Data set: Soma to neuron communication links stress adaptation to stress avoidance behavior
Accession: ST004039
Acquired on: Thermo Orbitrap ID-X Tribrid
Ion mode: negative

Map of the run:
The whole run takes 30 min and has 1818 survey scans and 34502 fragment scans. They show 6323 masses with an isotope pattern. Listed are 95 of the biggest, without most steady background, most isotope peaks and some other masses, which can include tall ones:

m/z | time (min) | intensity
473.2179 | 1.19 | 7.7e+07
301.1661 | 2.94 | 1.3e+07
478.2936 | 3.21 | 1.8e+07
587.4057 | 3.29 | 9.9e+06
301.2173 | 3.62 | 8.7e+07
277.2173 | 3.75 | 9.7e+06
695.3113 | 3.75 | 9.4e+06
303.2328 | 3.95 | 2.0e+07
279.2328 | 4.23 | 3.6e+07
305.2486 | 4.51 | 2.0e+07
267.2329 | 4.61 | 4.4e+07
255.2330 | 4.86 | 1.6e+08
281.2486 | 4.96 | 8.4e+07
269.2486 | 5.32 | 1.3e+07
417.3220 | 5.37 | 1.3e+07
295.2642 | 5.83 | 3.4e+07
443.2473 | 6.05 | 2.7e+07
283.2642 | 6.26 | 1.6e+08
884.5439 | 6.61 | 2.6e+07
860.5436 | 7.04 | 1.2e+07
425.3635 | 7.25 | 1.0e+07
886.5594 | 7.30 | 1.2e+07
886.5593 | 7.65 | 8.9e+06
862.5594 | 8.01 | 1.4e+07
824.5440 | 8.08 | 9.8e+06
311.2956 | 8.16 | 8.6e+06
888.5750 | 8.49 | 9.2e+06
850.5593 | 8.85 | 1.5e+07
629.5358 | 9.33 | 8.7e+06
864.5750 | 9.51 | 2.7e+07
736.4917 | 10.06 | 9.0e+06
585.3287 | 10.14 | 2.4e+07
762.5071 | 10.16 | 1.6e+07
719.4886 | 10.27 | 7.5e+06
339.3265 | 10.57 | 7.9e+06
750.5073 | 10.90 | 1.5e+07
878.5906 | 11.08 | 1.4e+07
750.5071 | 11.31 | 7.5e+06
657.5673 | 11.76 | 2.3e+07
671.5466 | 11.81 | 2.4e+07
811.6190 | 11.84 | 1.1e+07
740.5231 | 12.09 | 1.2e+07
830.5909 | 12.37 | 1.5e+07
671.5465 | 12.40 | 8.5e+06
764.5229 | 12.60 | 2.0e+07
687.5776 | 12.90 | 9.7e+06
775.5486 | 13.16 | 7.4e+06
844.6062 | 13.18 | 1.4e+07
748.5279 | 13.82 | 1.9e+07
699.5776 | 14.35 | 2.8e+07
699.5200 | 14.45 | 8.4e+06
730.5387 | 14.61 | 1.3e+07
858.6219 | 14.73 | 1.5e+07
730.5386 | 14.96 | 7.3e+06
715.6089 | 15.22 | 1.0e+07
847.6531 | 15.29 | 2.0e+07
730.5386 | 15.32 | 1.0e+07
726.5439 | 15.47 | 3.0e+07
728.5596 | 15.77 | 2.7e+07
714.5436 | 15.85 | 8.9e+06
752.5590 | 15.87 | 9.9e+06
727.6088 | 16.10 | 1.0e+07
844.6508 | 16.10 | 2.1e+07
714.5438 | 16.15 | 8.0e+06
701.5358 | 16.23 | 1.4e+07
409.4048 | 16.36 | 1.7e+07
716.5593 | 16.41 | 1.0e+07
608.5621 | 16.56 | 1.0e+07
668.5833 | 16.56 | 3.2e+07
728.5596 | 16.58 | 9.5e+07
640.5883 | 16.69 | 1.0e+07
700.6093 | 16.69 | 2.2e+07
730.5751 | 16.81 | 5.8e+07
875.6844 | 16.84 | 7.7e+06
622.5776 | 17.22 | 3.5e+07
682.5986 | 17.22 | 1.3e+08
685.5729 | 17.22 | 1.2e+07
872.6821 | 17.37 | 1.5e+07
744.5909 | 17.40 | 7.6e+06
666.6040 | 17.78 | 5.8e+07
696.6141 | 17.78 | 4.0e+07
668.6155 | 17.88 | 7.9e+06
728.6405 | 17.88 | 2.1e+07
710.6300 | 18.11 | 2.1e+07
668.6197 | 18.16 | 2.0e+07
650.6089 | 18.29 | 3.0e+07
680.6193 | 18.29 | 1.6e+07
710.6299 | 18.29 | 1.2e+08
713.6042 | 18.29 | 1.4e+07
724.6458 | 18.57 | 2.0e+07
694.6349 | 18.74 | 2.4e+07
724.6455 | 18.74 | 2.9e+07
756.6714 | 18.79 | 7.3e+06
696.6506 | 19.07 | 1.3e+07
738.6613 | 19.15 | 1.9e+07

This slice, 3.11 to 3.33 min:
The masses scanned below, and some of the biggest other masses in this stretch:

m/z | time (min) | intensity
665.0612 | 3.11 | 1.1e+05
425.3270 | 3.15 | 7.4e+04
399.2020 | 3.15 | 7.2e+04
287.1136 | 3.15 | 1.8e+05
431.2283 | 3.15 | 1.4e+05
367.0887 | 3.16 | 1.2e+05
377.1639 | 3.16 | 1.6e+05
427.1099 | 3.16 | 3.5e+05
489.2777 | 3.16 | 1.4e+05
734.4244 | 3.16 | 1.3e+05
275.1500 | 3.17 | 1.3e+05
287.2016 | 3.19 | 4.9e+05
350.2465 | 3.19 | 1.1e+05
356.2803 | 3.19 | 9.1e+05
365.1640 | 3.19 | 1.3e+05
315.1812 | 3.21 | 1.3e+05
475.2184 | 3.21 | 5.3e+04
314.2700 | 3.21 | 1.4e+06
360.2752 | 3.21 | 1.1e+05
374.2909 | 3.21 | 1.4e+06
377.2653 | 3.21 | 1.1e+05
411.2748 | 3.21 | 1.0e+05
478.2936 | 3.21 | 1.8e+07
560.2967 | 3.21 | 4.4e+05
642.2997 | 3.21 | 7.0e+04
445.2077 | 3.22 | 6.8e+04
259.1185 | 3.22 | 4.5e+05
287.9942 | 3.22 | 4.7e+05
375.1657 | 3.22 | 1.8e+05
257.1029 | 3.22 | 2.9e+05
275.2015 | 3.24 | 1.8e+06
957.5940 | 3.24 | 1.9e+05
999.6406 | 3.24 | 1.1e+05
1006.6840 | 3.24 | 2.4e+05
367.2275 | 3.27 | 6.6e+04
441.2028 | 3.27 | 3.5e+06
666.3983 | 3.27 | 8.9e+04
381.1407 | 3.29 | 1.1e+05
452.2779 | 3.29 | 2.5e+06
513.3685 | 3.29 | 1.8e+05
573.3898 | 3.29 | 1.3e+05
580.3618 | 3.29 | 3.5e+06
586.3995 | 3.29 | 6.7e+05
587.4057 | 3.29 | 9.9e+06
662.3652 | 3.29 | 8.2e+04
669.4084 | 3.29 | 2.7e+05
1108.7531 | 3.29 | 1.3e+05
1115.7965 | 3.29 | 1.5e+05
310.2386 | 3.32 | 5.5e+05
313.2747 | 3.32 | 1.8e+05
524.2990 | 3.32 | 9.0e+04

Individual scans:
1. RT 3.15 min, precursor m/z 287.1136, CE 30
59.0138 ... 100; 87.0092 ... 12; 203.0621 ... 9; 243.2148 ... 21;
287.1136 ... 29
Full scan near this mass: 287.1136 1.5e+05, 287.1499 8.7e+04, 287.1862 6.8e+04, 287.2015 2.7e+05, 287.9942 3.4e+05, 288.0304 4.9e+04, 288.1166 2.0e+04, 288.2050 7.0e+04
Ion formula probably C13H19O7-. (p = 0.76) The spectrum may be mixed.
Peak assignments:
  287.1136 C13H19O7- precursor
  87.0092 C3H3O3-
  59.0138 C2H3O2-

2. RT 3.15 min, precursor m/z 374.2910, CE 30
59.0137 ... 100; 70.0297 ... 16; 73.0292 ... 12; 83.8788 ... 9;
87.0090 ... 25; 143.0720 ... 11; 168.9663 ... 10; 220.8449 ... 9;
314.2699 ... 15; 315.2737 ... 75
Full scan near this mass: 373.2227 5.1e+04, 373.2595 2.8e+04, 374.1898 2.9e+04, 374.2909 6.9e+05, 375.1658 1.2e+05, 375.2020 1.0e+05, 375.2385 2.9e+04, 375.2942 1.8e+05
Ion formula probably C20H40NO5-. (p = 0.53).
Peak assignments:
  314.2699 C18H36NO3-
  143.0720 C7H11O3-
  87.0090 C3H3O3-
  73.0292 C3H5O2-
  70.0297 C3H4NO-
  59.0137 C2H3O2-

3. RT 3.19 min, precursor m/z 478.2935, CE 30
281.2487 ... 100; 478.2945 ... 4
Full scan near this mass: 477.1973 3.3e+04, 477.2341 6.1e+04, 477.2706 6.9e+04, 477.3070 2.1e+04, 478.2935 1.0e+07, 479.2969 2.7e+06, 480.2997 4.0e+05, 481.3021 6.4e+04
Ion formula C23H45NO7P-; adduct and structure open. Possibly formed in the source. (p = 1.00).
Peak assignments:
  478.2945 C23H45NO7P- precursor
  281.2487 C18H33O2-

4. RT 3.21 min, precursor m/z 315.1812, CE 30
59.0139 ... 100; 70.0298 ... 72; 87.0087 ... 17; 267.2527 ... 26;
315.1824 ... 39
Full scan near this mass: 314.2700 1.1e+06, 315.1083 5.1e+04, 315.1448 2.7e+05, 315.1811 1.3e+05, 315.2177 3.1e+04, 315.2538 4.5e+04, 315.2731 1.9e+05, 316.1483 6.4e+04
Ion formula probably C16H27O6-. (p = 0.64) The spectrum may be mixed.
Peak assignments:
  315.1824 C16H27O6- precursor
  87.0087 C3H3O3-
  59.0139 C2H3O2-

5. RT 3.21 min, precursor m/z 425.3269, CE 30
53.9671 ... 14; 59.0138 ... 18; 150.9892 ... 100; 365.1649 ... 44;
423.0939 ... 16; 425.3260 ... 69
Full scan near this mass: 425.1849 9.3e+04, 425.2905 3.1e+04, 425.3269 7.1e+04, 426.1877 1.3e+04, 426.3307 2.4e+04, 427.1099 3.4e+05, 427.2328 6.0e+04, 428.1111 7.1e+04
Ion formula C25H45O5-; adduct and structure open. This scan alone may not settle the call. Some main peaks are unassigned, so the spectrum may be mixed. The spectrum may be mixed.

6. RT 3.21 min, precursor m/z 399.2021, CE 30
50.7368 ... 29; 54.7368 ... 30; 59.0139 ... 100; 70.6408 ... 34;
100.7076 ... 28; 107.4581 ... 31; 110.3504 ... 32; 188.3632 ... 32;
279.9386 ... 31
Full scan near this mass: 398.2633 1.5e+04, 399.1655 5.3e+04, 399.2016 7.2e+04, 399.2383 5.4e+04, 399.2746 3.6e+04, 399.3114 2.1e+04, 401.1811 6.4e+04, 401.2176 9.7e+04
Ion formula probably C20H31O8-. This scan alone may not settle the call. Some main peaks are unassigned, so the spectrum may be mixed. The spectrum may be mixed.

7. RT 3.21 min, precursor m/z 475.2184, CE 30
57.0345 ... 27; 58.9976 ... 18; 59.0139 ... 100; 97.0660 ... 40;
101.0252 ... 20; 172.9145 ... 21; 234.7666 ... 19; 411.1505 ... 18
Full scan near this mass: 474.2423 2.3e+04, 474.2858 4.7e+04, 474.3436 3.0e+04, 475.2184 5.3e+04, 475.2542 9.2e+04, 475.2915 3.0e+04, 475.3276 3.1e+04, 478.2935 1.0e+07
Ion formula probably C22H35O11-. (p = 0.65) The spectrum may be mixed.
Peak assignments:
  101.0252 C4H5O3-
  97.0660 C6H9O-
  59.0139 C2H3O2-
  57.0345 C3H5O-

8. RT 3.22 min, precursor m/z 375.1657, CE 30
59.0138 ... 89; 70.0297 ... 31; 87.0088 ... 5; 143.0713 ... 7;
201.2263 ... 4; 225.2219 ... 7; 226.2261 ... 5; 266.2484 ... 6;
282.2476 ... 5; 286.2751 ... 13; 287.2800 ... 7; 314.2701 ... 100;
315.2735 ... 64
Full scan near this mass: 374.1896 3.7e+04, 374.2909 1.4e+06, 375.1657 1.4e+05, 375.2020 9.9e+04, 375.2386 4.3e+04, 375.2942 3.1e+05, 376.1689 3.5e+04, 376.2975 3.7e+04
Ion formula C17H27O9-; adduct and structure open. This scan alone may not settle the call. Some main peaks are unassigned, so the spectrum may be mixed. The spectrum may be mixed.

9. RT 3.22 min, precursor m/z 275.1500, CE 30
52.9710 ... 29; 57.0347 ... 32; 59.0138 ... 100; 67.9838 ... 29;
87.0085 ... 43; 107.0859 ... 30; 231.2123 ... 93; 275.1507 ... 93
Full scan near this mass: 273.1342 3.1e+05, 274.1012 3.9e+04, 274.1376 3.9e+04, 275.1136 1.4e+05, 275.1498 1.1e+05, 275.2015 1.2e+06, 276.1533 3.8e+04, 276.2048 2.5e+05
Ion formula probably C13H23O6-. (p = 0.65) The spectrum may be mixed.
Peak assignments:
  275.1507 C13H23O6- precursor
  107.0859 C8H11-
  87.0085 C3H3O3-
  59.0138 C2H3O2-
  57.0347 C3H5O-

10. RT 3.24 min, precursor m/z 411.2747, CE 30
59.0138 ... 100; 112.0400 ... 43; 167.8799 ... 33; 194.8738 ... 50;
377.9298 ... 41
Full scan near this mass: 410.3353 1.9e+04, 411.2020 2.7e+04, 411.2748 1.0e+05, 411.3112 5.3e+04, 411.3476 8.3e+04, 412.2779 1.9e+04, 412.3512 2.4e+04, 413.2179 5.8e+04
Ion formula probably C23H39O6-. The spectrum may be mixed.

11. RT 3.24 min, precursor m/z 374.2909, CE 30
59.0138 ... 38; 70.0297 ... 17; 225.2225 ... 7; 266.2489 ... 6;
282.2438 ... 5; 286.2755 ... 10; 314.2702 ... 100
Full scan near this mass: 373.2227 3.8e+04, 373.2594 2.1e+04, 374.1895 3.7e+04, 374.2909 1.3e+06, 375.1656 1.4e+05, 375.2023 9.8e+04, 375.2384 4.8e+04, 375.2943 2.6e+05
Ion formula C20H40NO5-; adduct and structure open. (p = 1.00).
Peak assignments:
  314.2702 C18H36NO3-
  286.2755 C17H36NO2-
  282.2438 C17H32NO2-
  266.2489 C17H32NO-
  225.2225 C15H29O-
  70.0297 C3H4NO-
  59.0138 C2H3O2-

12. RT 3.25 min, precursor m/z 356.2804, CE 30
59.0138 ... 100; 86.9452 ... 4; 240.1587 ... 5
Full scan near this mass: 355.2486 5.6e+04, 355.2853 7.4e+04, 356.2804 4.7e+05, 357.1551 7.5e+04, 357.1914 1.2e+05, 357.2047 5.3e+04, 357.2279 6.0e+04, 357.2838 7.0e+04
Ion formula probably C20H38NO4-. (p = 0.77).
Structure candidates for C20H39NO4 [M-H]-, most likely first:
  0.13 2-[2-(dioctylamino)-2-oxoethoxy]acetic acid, CCCCCCCCN(CCCCCCCC)C(=O)COCC(=O)O
  0.87 not listed
Peak assignments:
  59.0138 C2H3O2-

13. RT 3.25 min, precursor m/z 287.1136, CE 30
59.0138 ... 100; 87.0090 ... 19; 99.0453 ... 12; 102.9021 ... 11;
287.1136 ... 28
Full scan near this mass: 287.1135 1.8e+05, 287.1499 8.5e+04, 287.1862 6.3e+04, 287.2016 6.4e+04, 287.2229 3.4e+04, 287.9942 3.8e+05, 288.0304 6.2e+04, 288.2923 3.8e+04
Ion formula probably C13H19O7-. (p = 0.56) The spectrum may be mixed.
Peak assignments:
  287.1136 C13H19O7- precursor
  99.0453 C5H7O2-
  87.0090 C3H3O3-
  59.0138 C2H3O2-

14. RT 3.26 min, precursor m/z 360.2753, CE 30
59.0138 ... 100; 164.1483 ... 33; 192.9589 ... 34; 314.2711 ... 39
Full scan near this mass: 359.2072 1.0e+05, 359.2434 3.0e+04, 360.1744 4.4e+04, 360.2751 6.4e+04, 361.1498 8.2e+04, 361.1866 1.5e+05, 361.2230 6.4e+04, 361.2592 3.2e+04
Appears at about the same time as scan 2, and the two masses fit one molecule, C18H37NO3, as [M+CH3COO]- there and [M+HCOO]- here. The ion is then C19H38NO5-.
Peak assignments:
  314.2711 C18H36NO3-
  59.0138 C2H3O2-

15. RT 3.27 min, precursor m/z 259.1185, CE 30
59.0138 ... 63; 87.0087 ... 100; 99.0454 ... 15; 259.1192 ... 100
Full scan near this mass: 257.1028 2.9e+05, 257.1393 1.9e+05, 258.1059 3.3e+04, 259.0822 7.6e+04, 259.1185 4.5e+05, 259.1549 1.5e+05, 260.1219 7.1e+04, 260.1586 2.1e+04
Ion C12H19O6-, likely [M+HCOO]- of C11H18O4; structure open. (p = 0.80).
Peak assignments:
  259.1192 C12H19O6- precursor
  99.0454 C5H7O2-
  87.0087 C3H3O3-
  59.0138 C2H3O2-

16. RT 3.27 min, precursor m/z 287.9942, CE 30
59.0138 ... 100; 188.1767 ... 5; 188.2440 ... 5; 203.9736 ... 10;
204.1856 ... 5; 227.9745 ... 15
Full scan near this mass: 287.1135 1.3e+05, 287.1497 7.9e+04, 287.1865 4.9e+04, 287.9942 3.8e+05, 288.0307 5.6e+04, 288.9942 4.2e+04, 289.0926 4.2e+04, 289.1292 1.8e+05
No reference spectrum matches. Ranked ion formulas (unconfirmed): C10H8Cl2N3O3- 0.31; C8H8N3O5P2- 0.21. Losses from the precursor: C2H4O2 to 227.9745.

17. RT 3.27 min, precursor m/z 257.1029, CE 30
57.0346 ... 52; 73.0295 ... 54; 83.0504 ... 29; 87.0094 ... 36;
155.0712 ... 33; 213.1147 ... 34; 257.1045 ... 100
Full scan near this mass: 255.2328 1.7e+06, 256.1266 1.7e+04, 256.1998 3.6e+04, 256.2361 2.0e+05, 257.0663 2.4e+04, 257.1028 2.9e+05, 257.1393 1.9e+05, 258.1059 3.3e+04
Ion formula C12H17O6-; adduct and structure open. This scan alone may not settle the call. (p = 0.97).
Peak assignments:
  257.1045 C12H17O6- precursor
  155.0712 C8H11O3-
  87.0094 C3H3O3-
  83.0504 C5H7O-
  73.0295 C3H5O2-
  57.0346 C3H5O-

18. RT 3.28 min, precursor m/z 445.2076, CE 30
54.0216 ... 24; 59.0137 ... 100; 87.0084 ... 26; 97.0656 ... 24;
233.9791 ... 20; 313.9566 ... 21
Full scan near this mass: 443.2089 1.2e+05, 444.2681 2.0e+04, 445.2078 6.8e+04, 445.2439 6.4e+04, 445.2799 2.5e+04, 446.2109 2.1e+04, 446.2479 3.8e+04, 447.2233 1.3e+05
Ion formula probably C21H33O10-. This scan alone may not settle the call. (p = 0.77) The spectrum may be mixed.
Peak assignments:
  97.0656 C6H9O-
  87.0084 C3H3O3-
  59.0137 C2H3O2-

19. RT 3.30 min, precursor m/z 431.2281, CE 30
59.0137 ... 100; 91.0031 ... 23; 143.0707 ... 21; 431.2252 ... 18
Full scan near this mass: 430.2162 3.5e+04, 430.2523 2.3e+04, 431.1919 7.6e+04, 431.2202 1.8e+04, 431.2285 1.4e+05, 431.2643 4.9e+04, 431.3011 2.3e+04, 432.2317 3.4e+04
Ion formula probably C21H35O9-. (p = 0.86) The spectrum may be mixed.
Peak assignments:
  431.2252 C21H35O9- precursor
  143.0707 C7H11O3-
  91.0031 C2H3O4-
  59.0137 C2H3O2-

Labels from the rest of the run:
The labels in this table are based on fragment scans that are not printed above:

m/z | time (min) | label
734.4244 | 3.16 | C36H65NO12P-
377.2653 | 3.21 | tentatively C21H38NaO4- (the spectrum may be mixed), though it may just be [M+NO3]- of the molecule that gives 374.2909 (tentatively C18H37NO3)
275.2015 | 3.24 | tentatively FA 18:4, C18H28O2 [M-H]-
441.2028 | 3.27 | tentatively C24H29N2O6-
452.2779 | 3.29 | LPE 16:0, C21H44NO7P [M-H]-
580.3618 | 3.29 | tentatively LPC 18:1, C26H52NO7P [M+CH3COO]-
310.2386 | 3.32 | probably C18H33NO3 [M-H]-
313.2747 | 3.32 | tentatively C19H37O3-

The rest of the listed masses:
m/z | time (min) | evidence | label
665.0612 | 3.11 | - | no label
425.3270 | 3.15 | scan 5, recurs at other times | probably C25H45O5- (the spectrum may be mixed) (perhaps background, or a peak's tail)
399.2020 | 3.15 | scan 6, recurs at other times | tentatively C20H31O8- (the spectrum may be mixed) (perhaps background, or a peak's tail)
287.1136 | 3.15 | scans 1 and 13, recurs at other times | tentatively C13H19O7- (the spectrum may be mixed) (perhaps background, or a peak's tail)
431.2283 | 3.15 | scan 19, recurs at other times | tentatively C21H35O9- (the spectrum may be mixed) (perhaps background, or a peak's tail)
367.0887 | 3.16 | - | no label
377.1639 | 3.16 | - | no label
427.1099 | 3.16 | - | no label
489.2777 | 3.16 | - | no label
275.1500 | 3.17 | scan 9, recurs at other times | tentatively C13H23O6- (the spectrum may be mixed) (perhaps background, or a peak's tail)
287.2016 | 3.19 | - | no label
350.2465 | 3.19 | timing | probably [M+Cl]- of the molecule that gives 374.2909 (tentatively C18H37NO3)
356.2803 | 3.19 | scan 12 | tentatively C20H38NO4-
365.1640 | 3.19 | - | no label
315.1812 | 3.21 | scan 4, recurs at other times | tentatively C16H27O6- (the spectrum may be mixed) (perhaps background, or a peak's tail)
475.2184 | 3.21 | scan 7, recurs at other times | tentatively C22H35O11- (the spectrum may be mixed) (perhaps background, or a peak's tail)
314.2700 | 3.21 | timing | probably [M-H]- of the molecule that gives 374.2909 (tentatively C18H37NO3)
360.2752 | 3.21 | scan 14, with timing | probably [M+HCOO]- of the molecule that gives 374.2909 (tentatively C18H37NO3)
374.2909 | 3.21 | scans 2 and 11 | tentatively C20H40NO5-, which with 314.2700, 360.2752 and 350.2465 fits [M+CH3COO]- of C18H37NO3
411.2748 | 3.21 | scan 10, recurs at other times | tentatively C23H39O6- (the spectrum may be mixed) (perhaps background, or a peak's tail)
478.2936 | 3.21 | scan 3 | C23H45NO7P-, which with 560.2967 and 957.5940 fits [M-H]- of C23H46NO7P
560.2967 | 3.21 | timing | probably [M-H+CH3COONa]- of the molecule that gives 478.2936 (C23H46NO7P)
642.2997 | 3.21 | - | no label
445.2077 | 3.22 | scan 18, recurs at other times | tentatively C21H33O10- (the spectrum may be mixed) (perhaps background, or a peak's tail)
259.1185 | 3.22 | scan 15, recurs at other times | probably C11H18O4 [M+HCOO]- (perhaps background, or a peak's tail)
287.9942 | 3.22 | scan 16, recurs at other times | no label (perhaps background, or a peak's tail)
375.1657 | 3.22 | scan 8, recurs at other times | probably C17H27O9- (the spectrum may be mixed) (perhaps background, or a peak's tail)
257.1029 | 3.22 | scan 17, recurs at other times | probably C12H17O6- (perhaps background, or a peak's tail)
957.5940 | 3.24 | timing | probably [2M-H]- of the molecule that gives 478.2936 (C23H46NO7P)
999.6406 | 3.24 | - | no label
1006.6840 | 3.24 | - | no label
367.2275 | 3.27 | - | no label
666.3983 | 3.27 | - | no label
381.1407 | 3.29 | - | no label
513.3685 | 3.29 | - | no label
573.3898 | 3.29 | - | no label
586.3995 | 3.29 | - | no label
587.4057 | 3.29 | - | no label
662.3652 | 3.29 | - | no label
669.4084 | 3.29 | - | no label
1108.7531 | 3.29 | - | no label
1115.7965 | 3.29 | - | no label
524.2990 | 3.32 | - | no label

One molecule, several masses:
- At 3.21 min, 3 masses probably come from one molecule, C23H46NO7P: 478.2936 [M-H]-, 560.2967 [M-H+CH3COONa]- and 957.5940 [2M-H]-.
- At 3.21 min, 4 masses probably come from one molecule, C18H37NO3: 374.2909 [M+CH3COO]-, 314.2700 [M-H]-, 360.2752 [M+HCOO]- and 350.2465 [M+Cl]-.